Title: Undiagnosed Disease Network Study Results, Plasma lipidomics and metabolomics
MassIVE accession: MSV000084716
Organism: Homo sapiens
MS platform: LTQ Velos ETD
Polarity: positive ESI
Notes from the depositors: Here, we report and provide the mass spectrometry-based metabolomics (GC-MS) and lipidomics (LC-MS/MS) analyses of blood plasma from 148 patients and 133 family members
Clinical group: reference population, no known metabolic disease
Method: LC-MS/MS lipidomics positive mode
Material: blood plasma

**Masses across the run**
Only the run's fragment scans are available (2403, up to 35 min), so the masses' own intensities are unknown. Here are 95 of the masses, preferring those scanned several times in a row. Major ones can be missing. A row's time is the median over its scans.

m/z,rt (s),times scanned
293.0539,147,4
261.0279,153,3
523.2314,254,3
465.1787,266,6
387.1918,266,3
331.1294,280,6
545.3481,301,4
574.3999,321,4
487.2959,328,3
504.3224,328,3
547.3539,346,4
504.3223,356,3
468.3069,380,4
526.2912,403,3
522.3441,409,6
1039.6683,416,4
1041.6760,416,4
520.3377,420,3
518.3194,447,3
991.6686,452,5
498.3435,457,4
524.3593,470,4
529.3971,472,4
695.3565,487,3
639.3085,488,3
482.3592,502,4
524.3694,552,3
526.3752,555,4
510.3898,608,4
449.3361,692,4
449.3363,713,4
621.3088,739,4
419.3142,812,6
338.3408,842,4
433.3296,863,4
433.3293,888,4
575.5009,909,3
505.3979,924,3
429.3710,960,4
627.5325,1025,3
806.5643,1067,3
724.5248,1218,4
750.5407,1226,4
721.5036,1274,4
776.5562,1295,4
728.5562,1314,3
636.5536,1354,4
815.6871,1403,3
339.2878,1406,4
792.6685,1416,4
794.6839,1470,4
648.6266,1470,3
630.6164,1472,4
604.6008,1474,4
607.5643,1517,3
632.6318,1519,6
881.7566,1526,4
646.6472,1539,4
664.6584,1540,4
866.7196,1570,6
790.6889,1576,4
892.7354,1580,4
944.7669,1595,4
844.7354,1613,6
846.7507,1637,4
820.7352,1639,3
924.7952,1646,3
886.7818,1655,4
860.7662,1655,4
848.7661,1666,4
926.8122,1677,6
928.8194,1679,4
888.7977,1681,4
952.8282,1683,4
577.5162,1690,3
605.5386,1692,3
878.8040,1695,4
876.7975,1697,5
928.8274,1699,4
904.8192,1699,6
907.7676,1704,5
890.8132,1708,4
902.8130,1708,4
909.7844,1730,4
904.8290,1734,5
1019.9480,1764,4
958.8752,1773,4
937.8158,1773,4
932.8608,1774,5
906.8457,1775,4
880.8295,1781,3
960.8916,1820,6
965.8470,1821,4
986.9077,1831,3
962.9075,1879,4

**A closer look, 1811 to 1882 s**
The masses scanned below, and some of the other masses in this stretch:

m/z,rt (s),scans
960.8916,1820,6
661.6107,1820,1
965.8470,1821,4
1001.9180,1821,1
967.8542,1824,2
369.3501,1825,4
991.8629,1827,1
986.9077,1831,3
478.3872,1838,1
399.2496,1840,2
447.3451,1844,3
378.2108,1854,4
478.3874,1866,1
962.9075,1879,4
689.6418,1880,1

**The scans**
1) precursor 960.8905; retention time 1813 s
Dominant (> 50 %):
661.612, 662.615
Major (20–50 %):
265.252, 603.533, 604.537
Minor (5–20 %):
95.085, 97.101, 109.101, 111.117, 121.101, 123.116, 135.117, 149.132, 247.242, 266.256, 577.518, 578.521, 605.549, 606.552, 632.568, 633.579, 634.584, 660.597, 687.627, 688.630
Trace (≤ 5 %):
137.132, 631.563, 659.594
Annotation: [M+NH4]+ of TG 58:2, C61H114O6 (rule-based lipid annotation).
Peak formulas, by exact mass:
- 95.085 C7H11+
- 97.101 C7H13+
- 109.101 C8H13+
- 111.117 C8H15+
- 121.101 C9H13+
- 123.116 C9H15+
- 135.117 C10H15+
- 137.132 C10H17+
- 149.132 C11H17+
- 247.242 C18H31+
- 265.252 C18H33O+
- 577.518 C37H69O4+
- 603.533 C39H71O4+
- 605.549 C39H73O4+
- 631.563 C41H75O4+
- 633.579 C41H77O4+
- 659.594 C43H79O4+
- 661.612 C43H81O4+
- 687.627 C45H83O4+

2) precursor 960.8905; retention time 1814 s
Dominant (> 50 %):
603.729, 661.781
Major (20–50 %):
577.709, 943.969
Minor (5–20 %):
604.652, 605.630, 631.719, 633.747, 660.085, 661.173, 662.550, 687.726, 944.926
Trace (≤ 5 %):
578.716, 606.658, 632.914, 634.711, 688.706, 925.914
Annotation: Tentative composition C61H118NO6+.

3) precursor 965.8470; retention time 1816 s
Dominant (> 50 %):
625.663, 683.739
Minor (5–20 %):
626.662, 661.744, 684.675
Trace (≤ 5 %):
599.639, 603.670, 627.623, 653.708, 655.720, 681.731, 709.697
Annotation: Comes out with scan 1, and together they fit one molecule, C61H114O6, as [M+NH4]+ there and [M+Na]+ here. So this ion is probably C61H114NaO6+.
Peak formulas, by exact mass:
- 625.663 C45H85+

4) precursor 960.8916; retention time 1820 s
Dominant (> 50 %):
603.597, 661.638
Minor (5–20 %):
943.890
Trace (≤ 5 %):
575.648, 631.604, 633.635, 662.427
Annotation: Tentative composition C61H118NO6+. Confidence 0.79.
Peak formulas, by exact mass:
- 943.890 C61H117NO5+•

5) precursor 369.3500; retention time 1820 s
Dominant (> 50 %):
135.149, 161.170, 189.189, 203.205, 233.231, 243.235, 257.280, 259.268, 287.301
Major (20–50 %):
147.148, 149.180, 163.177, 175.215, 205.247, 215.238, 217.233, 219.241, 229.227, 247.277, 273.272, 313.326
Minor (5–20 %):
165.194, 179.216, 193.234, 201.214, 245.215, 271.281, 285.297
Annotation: Ion formula C27H45+; adduct and structure open. A better scan would help confirm this. Much of the strong signal is not assigned to this ion.

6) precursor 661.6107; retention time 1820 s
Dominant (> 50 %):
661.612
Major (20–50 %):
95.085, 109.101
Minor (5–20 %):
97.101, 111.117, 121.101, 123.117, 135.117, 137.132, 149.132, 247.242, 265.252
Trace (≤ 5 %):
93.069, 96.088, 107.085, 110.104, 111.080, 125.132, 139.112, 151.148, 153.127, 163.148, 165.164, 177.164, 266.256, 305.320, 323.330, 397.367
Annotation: Tentative composition C43H81O4+. Confidence 0.56.
Peak formulas, by exact mass:
- 93.069 C7H9+
- 95.085 C7H11+
- 97.101 C7H13+
- 107.085 C8H11+
- 109.101 C8H13+
- 111.080 C7H11O+
- 111.117 C8H15+
- 121.101 C9H13+
- 123.117 C9H15+
- 125.132 C9H17+
- 135.117 C10H15+
- 137.132 C10H17+
- 139.112 C9H15O+
- 149.132 C11H17+
- 151.148 C11H19+
- 153.127 C10H17O+
- 163.148 C12H19+
- 165.164 C12H21+
- 177.164 C13H21+
- 247.242 C18H31+
- 265.252 C18H33O+
- 305.320 C22H41+
- 323.330 C22H43O+
- 661.612 precursor

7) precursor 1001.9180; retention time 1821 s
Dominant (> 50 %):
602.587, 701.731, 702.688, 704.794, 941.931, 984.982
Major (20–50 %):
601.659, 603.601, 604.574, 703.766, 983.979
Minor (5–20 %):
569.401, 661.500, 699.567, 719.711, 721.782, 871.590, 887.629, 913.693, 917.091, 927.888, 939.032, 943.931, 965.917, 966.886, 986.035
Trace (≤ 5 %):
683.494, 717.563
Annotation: Tentative composition C63H121N2O6+. Another ion of the same compound would help confirm this.

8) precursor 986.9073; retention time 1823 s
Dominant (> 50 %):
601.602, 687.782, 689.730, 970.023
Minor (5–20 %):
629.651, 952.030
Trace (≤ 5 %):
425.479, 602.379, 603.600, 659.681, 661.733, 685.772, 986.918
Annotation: Tentative composition C63H120NO6+.

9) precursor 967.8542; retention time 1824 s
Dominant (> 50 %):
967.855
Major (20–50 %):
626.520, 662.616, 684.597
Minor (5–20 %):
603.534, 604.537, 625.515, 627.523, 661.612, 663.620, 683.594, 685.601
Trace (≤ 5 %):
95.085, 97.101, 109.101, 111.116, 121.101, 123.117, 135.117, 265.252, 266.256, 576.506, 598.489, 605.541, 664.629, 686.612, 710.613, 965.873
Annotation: Tentative composition C61H114NaO6+. Confidence 0.88. Likely class: Glycerolipids. The selected precursor is its M+2 isotope peak.

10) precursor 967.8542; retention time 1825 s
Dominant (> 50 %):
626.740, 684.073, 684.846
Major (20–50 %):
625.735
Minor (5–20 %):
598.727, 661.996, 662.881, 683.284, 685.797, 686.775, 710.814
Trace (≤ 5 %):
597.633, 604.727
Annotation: Tentative composition C61H114NaO6+. The selected precursor is its M+2 isotope peak.

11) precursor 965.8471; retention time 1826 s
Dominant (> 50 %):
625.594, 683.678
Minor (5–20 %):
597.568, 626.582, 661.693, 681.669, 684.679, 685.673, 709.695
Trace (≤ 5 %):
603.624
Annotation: This mass peaks at the same time as that of scan 1, and the two masses fit one molecule, C61H114O6, as [M+NH4]+ there and [M+Na]+ here. The ion is then C61H114NaO6+.

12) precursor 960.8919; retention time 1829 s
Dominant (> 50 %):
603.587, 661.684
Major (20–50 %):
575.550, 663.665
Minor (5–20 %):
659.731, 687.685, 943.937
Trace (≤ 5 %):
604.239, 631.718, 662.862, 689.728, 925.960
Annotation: Tentative composition C61H118NO6+.
Peak formulas, by exact mass:
- 661.684 C45H89O2+
- 663.665 C44H87O3+

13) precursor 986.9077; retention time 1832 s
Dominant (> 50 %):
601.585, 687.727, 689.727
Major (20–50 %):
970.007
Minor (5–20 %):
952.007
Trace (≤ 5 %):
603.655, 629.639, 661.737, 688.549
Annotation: Tentative composition C63H120NO6+.

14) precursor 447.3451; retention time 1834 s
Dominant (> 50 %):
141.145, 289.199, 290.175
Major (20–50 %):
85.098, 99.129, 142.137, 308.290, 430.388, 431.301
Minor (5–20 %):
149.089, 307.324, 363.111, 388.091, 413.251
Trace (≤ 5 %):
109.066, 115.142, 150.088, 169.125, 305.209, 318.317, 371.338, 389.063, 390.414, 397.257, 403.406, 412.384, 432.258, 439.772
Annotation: Tentative composition C28H47O4+. A better scan would help confirm this. Much of the strong signal is not assigned to this ion.

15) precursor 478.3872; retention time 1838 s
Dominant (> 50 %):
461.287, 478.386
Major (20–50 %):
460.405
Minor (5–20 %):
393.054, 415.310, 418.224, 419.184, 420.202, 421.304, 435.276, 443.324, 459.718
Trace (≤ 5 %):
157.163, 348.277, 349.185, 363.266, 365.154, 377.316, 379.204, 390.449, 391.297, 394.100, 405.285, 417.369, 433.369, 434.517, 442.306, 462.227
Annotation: Tentative composition C29H52NO4+. A better scan would help confirm this.

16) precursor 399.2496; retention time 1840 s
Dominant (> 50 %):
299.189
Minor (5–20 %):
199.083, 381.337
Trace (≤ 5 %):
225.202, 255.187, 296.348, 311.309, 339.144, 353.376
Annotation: Ion formula C18H40O7P+; adduct and structure open. A better scan would help confirm this. Much of the strong signal is not assigned to this ion.

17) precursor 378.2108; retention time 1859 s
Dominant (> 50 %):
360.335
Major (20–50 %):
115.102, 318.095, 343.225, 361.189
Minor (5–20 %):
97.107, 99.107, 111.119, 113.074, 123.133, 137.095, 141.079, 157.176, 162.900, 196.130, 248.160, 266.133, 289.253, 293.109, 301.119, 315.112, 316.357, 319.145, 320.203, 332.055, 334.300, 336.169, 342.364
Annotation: Tentative composition C17H32NO8+. A better scan would help confirm this.

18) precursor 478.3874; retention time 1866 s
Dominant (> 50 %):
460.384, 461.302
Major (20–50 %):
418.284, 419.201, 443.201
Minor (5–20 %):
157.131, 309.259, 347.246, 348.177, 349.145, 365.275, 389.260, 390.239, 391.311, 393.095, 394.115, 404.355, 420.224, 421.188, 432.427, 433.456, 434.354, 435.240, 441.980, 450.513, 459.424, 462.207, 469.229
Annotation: Tentative composition C29H52NO4+.

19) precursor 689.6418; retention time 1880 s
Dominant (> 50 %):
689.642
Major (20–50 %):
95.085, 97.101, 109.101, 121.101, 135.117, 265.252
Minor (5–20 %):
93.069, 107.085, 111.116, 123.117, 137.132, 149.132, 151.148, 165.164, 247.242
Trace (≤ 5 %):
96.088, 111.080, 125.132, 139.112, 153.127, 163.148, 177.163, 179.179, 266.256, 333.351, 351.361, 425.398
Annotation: Tentative composition C45H85O4+.
Peak formulas, by exact mass:
- 93.069 C7H9+
- 95.085 C7H11+
- 97.101 C7H13+
- 107.085 C8H11+
- 109.101 C8H13+
- 111.116 C8H15+
- 121.101 C9H13+
- 123.117 C9H15+
- 125.132 C9H17+
- 135.117 C10H15+
- 137.132 C10H17+
- 139.112 C9H15O+
- 149.132 C11H17+
- 151.148 C11H19+
- 153.127 C10H17O+
- 163.148 C12H19+
- 165.164 C12H21+
- 177.163 C13H21+
- 247.242 C18H31+
- 265.252 C18H33O+
- 333.351 C24H45+
- 351.361 C24H47O+
- 689.642 precursor

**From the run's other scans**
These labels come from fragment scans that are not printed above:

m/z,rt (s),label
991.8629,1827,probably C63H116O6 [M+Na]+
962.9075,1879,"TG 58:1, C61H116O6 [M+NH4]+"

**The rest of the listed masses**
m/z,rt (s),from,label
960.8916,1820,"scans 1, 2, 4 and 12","TG 58:2, C61H114O6 [M+NH4]+"
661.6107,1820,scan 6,tentatively C43H81O4+
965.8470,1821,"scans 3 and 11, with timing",probably [M+Na]+ of the molecule that gives 960.8916 (TG 58:2)
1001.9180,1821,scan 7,tentatively C63H121N2O6+
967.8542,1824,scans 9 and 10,perhaps an isotope peak of C61H114NaO6+
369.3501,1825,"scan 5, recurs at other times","probably C27H45+ (the spectrum may be mixed) (perhaps background, or a peak's tail)"
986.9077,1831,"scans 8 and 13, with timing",probably [M+NH4]+ of the molecule that gives 991.8629 (C63H116O6)
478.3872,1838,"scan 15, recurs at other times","tentatively C29H52NO4+ (perhaps background, or a peak's tail)"
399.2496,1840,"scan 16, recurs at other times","probably C18H40O7P+ (the spectrum may be mixed) (perhaps background, or a peak's tail)"
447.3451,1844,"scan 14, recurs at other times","tentatively C28H47O4+ (the spectrum may be mixed) (perhaps background, or a peak's tail)"
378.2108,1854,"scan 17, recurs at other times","tentatively C17H32NO8+ (perhaps background, or a peak's tail)"
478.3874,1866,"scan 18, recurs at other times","tentatively C29H52NO4+ (perhaps background, or a peak's tail)"
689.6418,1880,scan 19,tentatively C45H85O4+

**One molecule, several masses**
- At 1820 s, 2 masses probably come from one molecule, TG 58:2 (C61H114O6): 960.8916 [M+NH4]+ and 965.8470 [M+Na]+.
- At 1827 s, 2 masses probably come from one molecule, C63H116O6: 991.8629 [M+Na]+ and 986.9077 [M+NH4]+.